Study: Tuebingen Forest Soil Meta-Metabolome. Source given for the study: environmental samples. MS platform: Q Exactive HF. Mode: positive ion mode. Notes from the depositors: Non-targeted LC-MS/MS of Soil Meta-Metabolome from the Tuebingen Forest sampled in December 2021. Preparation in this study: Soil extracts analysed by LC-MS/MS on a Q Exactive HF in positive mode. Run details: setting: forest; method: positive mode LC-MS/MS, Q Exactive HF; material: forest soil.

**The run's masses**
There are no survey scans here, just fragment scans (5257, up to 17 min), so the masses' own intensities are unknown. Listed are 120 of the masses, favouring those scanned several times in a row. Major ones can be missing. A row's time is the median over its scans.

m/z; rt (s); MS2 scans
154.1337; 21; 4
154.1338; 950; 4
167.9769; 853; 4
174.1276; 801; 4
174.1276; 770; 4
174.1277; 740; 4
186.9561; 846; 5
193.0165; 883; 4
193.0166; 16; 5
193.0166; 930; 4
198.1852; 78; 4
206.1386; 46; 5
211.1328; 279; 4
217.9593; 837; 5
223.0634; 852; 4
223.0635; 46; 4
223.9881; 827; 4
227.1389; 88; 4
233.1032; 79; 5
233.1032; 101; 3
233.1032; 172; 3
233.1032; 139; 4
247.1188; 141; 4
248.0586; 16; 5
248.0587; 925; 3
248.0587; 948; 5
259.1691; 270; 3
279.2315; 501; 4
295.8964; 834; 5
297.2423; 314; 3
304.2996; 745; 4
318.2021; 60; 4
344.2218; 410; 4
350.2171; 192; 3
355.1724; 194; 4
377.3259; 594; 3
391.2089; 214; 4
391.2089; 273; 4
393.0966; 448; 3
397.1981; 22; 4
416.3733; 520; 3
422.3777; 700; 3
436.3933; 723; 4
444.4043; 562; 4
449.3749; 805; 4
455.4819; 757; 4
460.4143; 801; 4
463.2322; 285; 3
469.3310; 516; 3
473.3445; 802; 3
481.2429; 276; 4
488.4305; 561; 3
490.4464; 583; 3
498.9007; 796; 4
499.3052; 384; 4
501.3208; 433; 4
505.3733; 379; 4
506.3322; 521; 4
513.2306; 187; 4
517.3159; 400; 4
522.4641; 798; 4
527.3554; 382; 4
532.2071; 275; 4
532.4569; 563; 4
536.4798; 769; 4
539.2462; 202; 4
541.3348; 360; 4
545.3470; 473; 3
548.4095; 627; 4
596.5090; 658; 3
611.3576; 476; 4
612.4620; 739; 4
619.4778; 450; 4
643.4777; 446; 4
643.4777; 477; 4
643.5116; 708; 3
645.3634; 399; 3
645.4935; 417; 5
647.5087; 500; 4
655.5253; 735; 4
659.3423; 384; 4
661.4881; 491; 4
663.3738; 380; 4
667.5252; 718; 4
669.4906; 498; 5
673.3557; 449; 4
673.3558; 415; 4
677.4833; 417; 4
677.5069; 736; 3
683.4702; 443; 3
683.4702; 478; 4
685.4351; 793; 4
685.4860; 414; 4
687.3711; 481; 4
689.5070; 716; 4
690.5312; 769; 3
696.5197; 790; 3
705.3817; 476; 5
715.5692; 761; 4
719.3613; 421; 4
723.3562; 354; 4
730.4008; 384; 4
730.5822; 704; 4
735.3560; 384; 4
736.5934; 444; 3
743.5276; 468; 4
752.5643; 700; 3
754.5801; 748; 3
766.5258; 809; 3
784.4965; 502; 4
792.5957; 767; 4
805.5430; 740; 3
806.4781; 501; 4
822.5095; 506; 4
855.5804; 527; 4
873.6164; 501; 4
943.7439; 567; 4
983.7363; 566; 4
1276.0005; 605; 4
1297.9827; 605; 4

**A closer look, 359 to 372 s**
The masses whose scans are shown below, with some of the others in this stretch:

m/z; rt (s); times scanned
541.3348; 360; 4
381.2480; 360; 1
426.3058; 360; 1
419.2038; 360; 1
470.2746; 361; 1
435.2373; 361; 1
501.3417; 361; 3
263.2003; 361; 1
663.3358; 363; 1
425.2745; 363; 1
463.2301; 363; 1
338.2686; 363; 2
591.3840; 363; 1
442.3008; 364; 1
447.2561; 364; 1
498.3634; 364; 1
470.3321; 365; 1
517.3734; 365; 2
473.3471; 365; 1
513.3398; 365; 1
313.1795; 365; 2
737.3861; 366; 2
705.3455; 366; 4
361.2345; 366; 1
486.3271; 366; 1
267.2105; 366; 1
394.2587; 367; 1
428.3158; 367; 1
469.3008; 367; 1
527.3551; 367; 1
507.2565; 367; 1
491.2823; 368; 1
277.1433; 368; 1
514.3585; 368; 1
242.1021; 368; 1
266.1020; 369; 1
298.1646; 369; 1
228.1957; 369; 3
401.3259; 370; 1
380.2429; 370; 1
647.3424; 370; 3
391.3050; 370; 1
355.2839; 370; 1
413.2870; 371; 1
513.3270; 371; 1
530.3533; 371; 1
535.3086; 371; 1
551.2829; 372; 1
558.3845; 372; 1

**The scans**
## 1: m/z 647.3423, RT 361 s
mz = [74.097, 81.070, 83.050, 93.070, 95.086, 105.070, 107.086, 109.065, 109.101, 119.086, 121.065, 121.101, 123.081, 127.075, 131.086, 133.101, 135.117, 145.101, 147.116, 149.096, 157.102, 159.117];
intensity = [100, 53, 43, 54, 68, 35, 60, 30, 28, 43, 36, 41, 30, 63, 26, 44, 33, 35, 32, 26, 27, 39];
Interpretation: Small ions: 157.102 C12H13+, 149.096 C10H13O+, 127.075 C7H11O2+, 123.081 C8H11O+, 121.065 C8H9O+, 119.086 C9H11+, 109.101 C8H13+, 109.065 C7H9O+, 107.086 C8H11+, 105.070 C8H9+, 95.086 C7H11+, 93.070 C7H9+, 83.050 C5H7O+, 81.070 C6H9+. Formula: undetermined. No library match.

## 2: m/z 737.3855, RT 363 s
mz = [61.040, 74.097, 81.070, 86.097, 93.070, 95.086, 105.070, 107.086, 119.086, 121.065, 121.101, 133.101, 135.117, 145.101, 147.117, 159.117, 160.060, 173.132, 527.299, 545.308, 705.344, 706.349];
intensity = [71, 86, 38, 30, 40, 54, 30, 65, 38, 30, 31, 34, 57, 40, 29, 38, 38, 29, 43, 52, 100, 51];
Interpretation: Small ions: 173.132 C13H17+, 160.060 C6H10NO4+, 121.065 C8H9O+, 119.086 C9H11+, 107.086 C8H11+, 105.070 C8H9+, 95.086 C7H11+, 93.070 C7H9+, 86.097 C5H12N+, 81.070 C6H9+, 74.097 C4H12N+. Possible markers: 86.097 (leucine or isoleucine immonium). Formula: undetermined. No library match.

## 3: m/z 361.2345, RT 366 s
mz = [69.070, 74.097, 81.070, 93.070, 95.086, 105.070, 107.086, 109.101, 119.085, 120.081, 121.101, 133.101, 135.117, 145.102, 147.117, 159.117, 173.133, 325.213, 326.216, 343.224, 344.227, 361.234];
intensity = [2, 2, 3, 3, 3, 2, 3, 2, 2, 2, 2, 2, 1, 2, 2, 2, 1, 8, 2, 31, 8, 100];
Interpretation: Ion C20H34NaO4+, likely [M+Na]+ of C20H34O4; structure open. A better scan would help confirm this. (p = 0.72).
Peaks:
  361.234: precursor
  343.224: C20H32NaO3+ loss of H2O
  173.133: C13H17+
  119.085: C9H11+
  109.101: C8H13+
  107.086: C8H11+
  105.070: C8H9+
  95.086: C7H11+
  93.070: C7H9+
  81.070: C6H9+
  69.070: C5H9+

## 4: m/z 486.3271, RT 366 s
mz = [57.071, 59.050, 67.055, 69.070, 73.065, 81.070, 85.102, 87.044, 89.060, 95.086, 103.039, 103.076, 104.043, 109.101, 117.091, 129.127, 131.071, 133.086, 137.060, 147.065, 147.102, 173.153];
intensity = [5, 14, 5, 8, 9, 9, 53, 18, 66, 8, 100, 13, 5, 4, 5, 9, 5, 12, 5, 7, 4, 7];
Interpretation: Ion C22H48NO10+, likely [M+NH4]+ of C22H44O10; structure open. (p = 0.97).
Peaks:
  173.153: C10H21O2+
  147.102: C7H15O3+
  147.065: C6H11O4+
  137.060: C8H9O2+
  131.071: C6H11O3+
  129.127: C8H17O+
  117.091: C6H13O2+
  109.101: C8H13+
  103.076: C5H11O2+
  103.039: C4H7O3+
  95.086: C7H11+
  89.060: C4H9O2+
  87.044: C4H7O2+
  85.102: C6H13+
  81.070: C6H9+
  73.065: C4H9O+
  69.070: C5H9+
  67.055: C5H7+
  59.050: C3H7O+
  57.071: C4H9+
Ranked candidates for C22H44O10 [M+NH4]+:
  CCCCCCOCCOCCOCCOCCOCCOCCOCCOCC(=O)O 0.45
  something else 0.55

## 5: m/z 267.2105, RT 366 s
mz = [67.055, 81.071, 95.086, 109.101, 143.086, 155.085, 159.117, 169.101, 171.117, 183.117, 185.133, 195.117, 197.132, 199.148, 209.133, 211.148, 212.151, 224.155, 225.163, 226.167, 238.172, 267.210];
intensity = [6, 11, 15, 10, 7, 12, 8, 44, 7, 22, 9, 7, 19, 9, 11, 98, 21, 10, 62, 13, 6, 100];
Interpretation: Ion formula C20H27+; adduct and structure open. (p = 1.00).
Peaks:
  267.210: precursor
  225.163: C17H21+ loss of C3H6
  211.148: C16H19+ loss of C4H8
  209.133: C16H17+ loss of C4H10
  199.148: C15H19+ loss of C5H8
  197.132: C15H17+ loss of C5H10
  195.117: C15H15+ loss of C5H12
  185.133: C14H17+ loss of C6H10
  183.117: C14H15+ loss of C6H12
  171.117: C13H15+ loss of C7H12
  169.101: C13H13+ loss of C7H14
  155.085: C12H11+
  143.086: C11H11+
  109.101: C8H13+
  95.086: C7H11+
  81.071: C6H9+
  67.055: C5H7+

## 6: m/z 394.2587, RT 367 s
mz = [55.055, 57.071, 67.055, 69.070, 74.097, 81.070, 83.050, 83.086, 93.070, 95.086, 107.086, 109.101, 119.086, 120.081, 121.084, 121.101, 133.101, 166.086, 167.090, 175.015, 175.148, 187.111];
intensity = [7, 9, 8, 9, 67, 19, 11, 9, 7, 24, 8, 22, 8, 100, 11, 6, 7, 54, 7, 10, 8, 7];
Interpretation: Ion formula C22H36NO5+; adduct and structure open. A better scan would help confirm this. (p = 0.97).
Peaks:
  187.111: C13H15O+
  175.148: C13H19+
  166.086: C9H12NO2+
  119.086: C9H11+
  109.101: C8H13+
  107.086: C8H11+
  95.086: C7H11+
  93.070: C7H9+
  83.086: C6H11+
  83.050: C5H7O+
  81.070: C6H9+
  69.070: C5H9+
  67.055: C5H7+
  57.071: C4H9+
  55.055: C4H7+

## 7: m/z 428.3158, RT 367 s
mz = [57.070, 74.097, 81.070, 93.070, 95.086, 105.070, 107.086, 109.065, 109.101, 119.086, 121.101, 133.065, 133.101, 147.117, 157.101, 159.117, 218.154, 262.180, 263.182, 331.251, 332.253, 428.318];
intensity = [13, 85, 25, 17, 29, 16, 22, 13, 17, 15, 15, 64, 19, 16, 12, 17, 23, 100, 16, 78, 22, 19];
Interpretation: Tentative composition C27H42NO3+. (p = 0.58).
Peaks:
  428.318: precursor
  331.251: C21H33NO2+•
  262.180: C16H24NO2+
  218.154: C14H20NO+
  157.101: C12H13+
  133.065: C9H9O+
  119.086: C9H11+
  109.101: C8H13+
  109.065: C7H9O+
  107.086: C8H11+
  105.070: C8H9+
  95.086: C7H11+
  93.070: C7H9+
  81.070: C6H9+
  74.097: C4H12N+
  57.070: C4H9+

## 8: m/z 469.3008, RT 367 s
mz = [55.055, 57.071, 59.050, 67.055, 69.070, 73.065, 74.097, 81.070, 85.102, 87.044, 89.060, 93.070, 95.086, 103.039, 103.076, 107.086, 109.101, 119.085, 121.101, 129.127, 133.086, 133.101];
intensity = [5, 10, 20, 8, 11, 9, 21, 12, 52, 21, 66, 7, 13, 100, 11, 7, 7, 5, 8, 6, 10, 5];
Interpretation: Elutes with scan 4, and together they fit one molecule, C22H44O10, as [M+NH4]+ there and [M+H]+ here. The ion is then C22H45O10+.
Peaks:
  129.127: C8H17O+
  119.085: C9H11+
  109.101: C8H13+
  107.086: C8H11+
  103.076: C5H11O2+
  103.039: C4H7O3+
  95.086: C7H11+
  93.070: C7H9+
  89.060: C4H9O2+
  87.044: C4H7O2+
  85.102: C6H13+
  81.070: C6H9+
  73.065: C4H9O+
  69.070: C5H9+
  67.055: C5H7+
  59.050: C3H7O+
  57.071: C4H9+
  55.055: C4H7+

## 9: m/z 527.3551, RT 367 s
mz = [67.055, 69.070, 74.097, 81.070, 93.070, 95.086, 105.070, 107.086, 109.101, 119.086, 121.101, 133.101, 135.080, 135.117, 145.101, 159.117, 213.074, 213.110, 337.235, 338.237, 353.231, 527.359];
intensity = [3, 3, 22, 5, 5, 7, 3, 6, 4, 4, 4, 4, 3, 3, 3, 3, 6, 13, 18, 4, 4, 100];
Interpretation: Small ions: 119.086 C9H11+, 109.101 C8H13+, 107.086 C8H11+, 105.070 C8H9+, 95.086 C7H11+, 93.070 C7H9+, 81.070 C6H9+, 69.070 C5H9+. Formula: undetermined. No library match.

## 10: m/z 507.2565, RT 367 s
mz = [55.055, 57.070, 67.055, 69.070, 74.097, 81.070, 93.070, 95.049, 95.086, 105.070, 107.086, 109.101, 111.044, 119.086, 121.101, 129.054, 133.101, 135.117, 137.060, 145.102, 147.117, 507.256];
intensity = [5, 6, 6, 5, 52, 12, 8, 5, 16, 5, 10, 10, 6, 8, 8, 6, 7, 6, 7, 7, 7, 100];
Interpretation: Appears at about the same time as scan 4, and the two masses fit one molecule, C22H44O10, as [M+NH4]+ there and [M+K]+ here. The ion is then C22H44KO10+.
Peaks:
  507.256: precursor
  137.060: C8H9O2+
  129.054: C6H9O3+
  119.086: C9H11+
  111.044: C6H7O2+
  109.101: C8H13+
  107.086: C8H11+
  105.070: C8H9+
  95.086: C7H11+
  95.049: C6H7O+
  93.070: C7H9+
  81.070: C6H9+
  69.070: C5H9+
  67.055: C5H7+
  57.070: C4H9+
  55.055: C4H7+

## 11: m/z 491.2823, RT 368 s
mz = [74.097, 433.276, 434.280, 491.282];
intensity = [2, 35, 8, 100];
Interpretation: Appears at about the same time as scan 4, and together they fit one molecule, C22H44O10, as [M+NH4]+ there and [M+Na]+ here. So this ion is probably C22H44NaO10+.
Peaks:
  491.282: precursor
  433.276: C20H42NaO8+ loss of C2H2O2
Ranked candidates for C22H44O10 [M+Na]+:
  CCCCCCOCCOCCOCCOCCOCCOCCOCCOCC(=O)O 0.48
  something else 0.52

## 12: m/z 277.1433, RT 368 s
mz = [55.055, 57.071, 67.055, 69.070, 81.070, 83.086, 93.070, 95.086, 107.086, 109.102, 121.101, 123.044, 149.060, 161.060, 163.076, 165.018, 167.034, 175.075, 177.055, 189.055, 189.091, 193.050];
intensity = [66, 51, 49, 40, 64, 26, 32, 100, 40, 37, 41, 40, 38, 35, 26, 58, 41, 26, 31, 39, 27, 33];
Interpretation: Ion formula C16H21O4+; adduct and structure open. (p = 0.94).
Peaks:
  193.050: C10H9O4+ loss of C6H12
  189.091: C12H13O2+ loss of C4H8O2
  189.055: C11H9O3+ loss of C5H12O
  177.055: C10H9O3+
  175.075: C11H11O2+
  167.034: C8H7O4+
  165.018: C8H5O4+
  163.076: C10H11O2+
  161.060: C10H9O2+
  149.060: C9H9O2+
  123.044: C7H7O2+
  109.102: C8H13+
  107.086: C8H11+
  95.086: C7H11+
  93.070: C7H9+
  83.086: C6H11+
  81.070: C6H9+
  69.070: C5H9+
  67.055: C5H7+
  57.071: C4H9+
  55.055: C4H7+

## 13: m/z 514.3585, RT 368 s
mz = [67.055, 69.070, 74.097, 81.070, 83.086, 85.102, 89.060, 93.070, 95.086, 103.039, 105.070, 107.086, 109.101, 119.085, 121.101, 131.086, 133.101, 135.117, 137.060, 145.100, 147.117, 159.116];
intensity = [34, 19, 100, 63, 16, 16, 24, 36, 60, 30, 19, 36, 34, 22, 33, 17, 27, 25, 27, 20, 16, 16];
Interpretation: Small ions: 119.085 C9H11+, 109.101 C8H13+, 107.086 C8H11+, 105.070 C8H9+, 103.039 C4H7O3+, 95.086 C7H11+, 93.070 C7H9+, 89.060 C4H9O2+, 85.102 C6H13+, 83.086 C6H11+, 81.070 C6H9+, 69.070 C5H9+, 67.055 C5H7+. Possible markers: 89.060 (polyethylene glycol unit). Formula: undetermined. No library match.

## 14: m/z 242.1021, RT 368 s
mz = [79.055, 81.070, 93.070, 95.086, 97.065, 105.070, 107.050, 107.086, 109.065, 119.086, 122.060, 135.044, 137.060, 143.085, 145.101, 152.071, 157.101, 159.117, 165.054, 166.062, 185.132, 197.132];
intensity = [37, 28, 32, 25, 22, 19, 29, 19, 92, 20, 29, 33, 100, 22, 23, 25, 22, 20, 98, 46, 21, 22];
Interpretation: Ion formula C11H16NO5+; adduct and structure open. (p = 0.93).
Peaks:
  166.062: C9H10O3+•
  165.054: C9H9O3+ loss of C2H7NO2
  152.071: C8H10NO2+ loss of C3H6O3
  137.060: C8H9O2+
  135.044: C8H7O2+
  122.060: C7H8NO+
  119.086: C9H11+
  109.065: C7H9O+
  107.086: C8H11+
  107.050: C7H7O+
  105.070: C8H9+
  97.065: C6H9O+
  95.086: C7H11+
  93.070: C7H9+
  81.070: C6H9+
  79.055: C6H7+

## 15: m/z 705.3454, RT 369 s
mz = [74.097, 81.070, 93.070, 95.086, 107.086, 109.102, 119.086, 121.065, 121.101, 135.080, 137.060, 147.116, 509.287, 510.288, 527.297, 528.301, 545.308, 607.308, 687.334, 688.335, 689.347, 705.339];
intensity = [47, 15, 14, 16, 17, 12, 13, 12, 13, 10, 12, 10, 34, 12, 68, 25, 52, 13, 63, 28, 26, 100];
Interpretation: Small ions: 121.065 C8H9O+, 119.086 C9H11+, 109.102 C8H13+, 107.086 C8H11+, 95.086 C7H11+, 93.070 C7H9+, 81.070 C6H9+. Formula: undetermined. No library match.

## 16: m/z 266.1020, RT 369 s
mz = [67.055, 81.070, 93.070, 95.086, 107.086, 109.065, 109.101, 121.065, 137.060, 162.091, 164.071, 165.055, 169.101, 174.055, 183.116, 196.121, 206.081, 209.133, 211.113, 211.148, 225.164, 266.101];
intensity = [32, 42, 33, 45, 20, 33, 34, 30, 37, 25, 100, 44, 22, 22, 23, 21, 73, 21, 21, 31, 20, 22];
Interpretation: Tentative composition C13H16NO5+. (p = 0.81).
Peaks:
  266.101: precursor
  206.081: C11H12NO3+ loss of C2H4O2
  174.055: C10H8NO2+ loss of C3H8O3
  165.055: C9H9O3+
  164.071: C9H10NO2+
  162.091: C10H12NO+
  137.060: C8H9O2+
  121.065: C8H9O+
  109.101: C8H13+
  109.065: C7H9O+
  107.086: C8H11+
  95.086: C7H11+
  93.070: C7H9+
  81.070: C6H9+
  67.055: C5H7+

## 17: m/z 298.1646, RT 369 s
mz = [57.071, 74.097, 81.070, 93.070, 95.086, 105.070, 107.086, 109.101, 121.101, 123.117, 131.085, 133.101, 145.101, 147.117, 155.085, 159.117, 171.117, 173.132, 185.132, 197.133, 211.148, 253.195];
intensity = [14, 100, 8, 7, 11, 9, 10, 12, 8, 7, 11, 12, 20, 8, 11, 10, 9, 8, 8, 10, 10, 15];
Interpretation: Tentative composition C15H24NO5+. (p = 0.84).
Peaks:
  185.132: C14H17+
  173.132: C13H17+
  171.117: C13H15+
  155.085: C12H11+
  109.101: C8H13+
  107.086: C8H11+
  105.070: C8H9+
  95.086: C7H11+
  93.070: C7H9+
  81.070: C6H9+
  74.097: C4H12N+
  57.071: C4H9+

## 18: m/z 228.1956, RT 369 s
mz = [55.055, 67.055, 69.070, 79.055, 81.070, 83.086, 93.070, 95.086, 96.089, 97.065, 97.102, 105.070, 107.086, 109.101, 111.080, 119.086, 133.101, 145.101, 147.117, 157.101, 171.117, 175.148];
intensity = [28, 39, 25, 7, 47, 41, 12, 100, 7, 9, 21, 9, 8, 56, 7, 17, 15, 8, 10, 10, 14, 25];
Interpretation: Ion formula C13H26NO2+; adduct and structure open. (p = 1.00).
Peaks:
  175.148: C13H19+ loss of 2 H2O + NH3
  119.086: C9H11+
  111.080: C7H11O+
  109.101: C8H13+
  107.086: C8H11+
  105.070: C8H9+
  97.102: C7H13+
  97.065: C6H9O+
  95.086: C7H11+
  93.070: C7H9+
  83.086: C6H11+
  81.070: C6H9+
  79.055: C6H7+
  69.070: C5H9+
  67.055: C5H7+
  55.055: C4H7+

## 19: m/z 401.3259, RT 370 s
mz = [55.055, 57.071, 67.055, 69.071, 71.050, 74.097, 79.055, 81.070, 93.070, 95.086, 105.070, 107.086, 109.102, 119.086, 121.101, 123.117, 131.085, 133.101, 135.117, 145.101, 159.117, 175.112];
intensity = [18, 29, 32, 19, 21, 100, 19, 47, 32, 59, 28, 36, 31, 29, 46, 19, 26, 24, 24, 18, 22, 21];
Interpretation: Tentative composition C23H45O5+. (p = 0.65).
Peaks:
  175.112: C12H15O+
  119.086: C9H11+
  109.102: C8H13+
  107.086: C8H11+
  105.070: C8H9+
  95.086: C7H11+
  93.070: C7H9+
  81.070: C6H9+
  79.055: C6H7+
  71.050: C4H7O+
  69.071: C5H9+
  67.055: C5H7+
  57.071: C4H9+
  55.055: C4H7+

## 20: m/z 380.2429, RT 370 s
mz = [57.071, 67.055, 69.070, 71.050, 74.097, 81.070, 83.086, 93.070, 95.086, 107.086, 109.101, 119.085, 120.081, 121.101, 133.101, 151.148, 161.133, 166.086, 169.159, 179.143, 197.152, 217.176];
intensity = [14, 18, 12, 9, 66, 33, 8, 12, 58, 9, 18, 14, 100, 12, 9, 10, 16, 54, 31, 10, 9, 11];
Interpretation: Ion C21H34NO5+, likely [M+H]+ of C21H33NO5; structure open. (p = 0.84). Likely class: Carboxylic acids and derivatives.
Peaks:
  179.143: C12H19O+
  169.159: C11H21O+
  166.086: C9H12NO2+
  161.133: C12H17+
  151.148: C11H19+
  120.081: C8H10N+
  119.085: C9H11+
  109.101: C8H13+
  107.086: C8H11+
  95.086: C7H11+
  93.070: C7H9+
  83.086: C6H11+
  81.070: C6H9+
  74.097: C4H12N+
  71.050: C4H7O+
  69.070: C5H9+
  67.055: C5H7+
  57.071: C4H9+

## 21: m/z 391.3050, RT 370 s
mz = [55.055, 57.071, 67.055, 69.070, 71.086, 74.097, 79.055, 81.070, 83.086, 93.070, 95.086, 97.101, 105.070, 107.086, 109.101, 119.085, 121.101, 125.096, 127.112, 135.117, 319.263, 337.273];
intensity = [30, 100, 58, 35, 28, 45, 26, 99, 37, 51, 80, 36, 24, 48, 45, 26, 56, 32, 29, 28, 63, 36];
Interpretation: Ion C21H43O6+, likely [M+H]+ of C21H42O6; structure open. (p = 0.78).
Peaks:
  319.263: C21H35O2+
  127.112: C8H15O+
  125.096: C8H13O+
  119.085: C9H11+
  109.101: C8H13+
  107.086: C8H11+
  105.070: C8H9+
  97.101: C7H13+
  95.086: C7H11+
  93.070: C7H9+
  83.086: C6H11+
  81.070: C6H9+
  79.055: C6H7+
  71.086: C5H11+
  69.070: C5H9+
  67.055: C5H7+
  57.071: C4H9+
  55.055: C4H7+

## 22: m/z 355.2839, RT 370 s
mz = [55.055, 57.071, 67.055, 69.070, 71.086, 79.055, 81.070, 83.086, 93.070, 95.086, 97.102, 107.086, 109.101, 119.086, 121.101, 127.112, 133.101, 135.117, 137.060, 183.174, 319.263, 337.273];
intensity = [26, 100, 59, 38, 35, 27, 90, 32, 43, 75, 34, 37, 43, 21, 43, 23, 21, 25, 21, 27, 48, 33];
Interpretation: Appears at about the same time as scan 21, and the two masses fit one molecule, C21H42O6, as [M+H]+ there and [M+H-2H2O]+ here. So this ion is probably C21H39O4+.
Peaks:
  337.273: C21H37O3+ loss of H2O
  319.263: C21H35O2+ loss of 2 H2O
  183.174: C12H23O+
  137.060: C8H9O2+
  127.112: C8H15O+
  119.086: C9H11+
  109.101: C8H13+
  107.086: C8H11+
  97.102: C7H13+
  95.086: C7H11+
  93.070: C7H9+
  83.086: C6H11+
  81.070: C6H9+
  79.055: C6H7+
  71.086: C5H11+
  69.070: C5H9+
  67.055: C5H7+
  57.071: C4H9+
  55.055: C4H7+

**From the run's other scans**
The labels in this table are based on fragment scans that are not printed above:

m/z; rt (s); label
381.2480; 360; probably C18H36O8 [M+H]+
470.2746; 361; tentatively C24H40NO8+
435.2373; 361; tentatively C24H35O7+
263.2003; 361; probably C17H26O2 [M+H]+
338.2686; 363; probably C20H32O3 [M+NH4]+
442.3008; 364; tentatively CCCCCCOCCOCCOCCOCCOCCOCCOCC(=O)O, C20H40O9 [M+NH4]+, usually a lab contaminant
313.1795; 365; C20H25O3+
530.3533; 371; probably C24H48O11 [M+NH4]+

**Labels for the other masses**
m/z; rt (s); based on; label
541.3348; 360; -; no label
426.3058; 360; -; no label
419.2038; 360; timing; probably [M+K]+ of the molecule that gives 381.2480 (C18H36O8)
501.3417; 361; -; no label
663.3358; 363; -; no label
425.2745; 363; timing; probably [M+H]+ of the molecule that gives 442.3008 (tentatively CCCCCCOCCOCCOCCOCCOCCOCCOCC(=O)O), usually a lab contaminant
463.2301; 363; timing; probably [M+K]+ of the molecule that gives 442.3008 (tentatively CCCCCCOCCOCCOCCOCCOCCOCCOCC(=O)O), usually a lab contaminant
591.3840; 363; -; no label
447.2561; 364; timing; probably [M+Na]+ of the molecule that gives 442.3008 (tentatively CCCCCCOCCOCCOCCOCCOCCOCCOCC(=O)O), usually a lab contaminant
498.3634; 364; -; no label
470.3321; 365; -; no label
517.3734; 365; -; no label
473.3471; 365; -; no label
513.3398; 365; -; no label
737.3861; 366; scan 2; no label
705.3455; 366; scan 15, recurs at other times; no label (perhaps background, or a peak's tail)
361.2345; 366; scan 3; probably C20H34O4 [M+Na]+
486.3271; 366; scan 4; probably C22H44O10 [M+NH4]+
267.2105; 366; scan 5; C20H27+
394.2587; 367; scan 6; probably C22H36NO5+
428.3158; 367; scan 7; tentatively C27H42NO3+
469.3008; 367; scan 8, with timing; probably [M+H]+ of the molecule that gives 486.3271 (C22H44O10)
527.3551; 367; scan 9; no label
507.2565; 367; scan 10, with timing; probably [M+K]+ of the molecule that gives 486.3271 (C22H44O10)
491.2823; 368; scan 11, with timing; probably [M+Na]+ of the molecule that gives 486.3271 (C22H44O10)
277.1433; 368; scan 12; C16H21O4+
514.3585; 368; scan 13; no label
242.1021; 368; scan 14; C11H16NO5+
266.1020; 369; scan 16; tentatively C13H16NO5+
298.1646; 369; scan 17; tentatively C15H24NO5+
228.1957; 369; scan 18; C13H26NO2+
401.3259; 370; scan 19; tentatively C23H45O5+
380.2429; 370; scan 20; probably C21H33NO5 [M+H]+
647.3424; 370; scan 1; no label
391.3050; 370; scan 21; probably C21H42O6 [M+H]+
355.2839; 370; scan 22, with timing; probably [M+H-2H2O]+ of the molecule that gives 391.3050 (C21H42O6)
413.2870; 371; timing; probably [M+Na]+ of the molecule that gives 391.3050 (C21H42O6)
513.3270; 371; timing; probably [M+H]+ of the molecule that gives 530.3533 (C24H48O11)
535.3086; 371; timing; probably [M+Na]+ of the molecule that gives 530.3533 (C24H48O11)
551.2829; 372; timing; probably [M+K]+ of the molecule that gives 530.3533 (C24H48O11)
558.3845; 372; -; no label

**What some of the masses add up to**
- At 360 s, 2 masses probably come from one molecule, C18H36O8: 381.2480 [M+H]+ and 419.2038 [M+K]+.
- At 364 s, 4 masses probably come from one molecule, tentatively CCCCCCOCCOCCOCCOCCOCCOCCOCC(=O)O (C20H40O9), usually a lab contaminant: 442.3008 [M+NH4]+, 425.2745 [M+H]+, 447.2561 [M+Na]+ and 463.2301 [M+K]+.
- At 366 s, 4 masses probably come from one molecule, C22H44O10: 486.3271 [M+NH4]+, 469.3008 [M+H]+, 491.2823 [M+Na]+ and 507.2565 [M+K]+.
- At 370 s, 3 masses probably come from one molecule, C21H42O6: 391.3050 [M+H]+, 413.2870 [M+Na]+ and 355.2839 [M+H-2H2O]+.
- At 371 s, 4 masses probably come from one molecule, C24H48O11: 530.3533 [M+NH4]+, 513.3270 [M+H]+, 535.3086 [M+Na]+ and 551.2829 [M+K]+.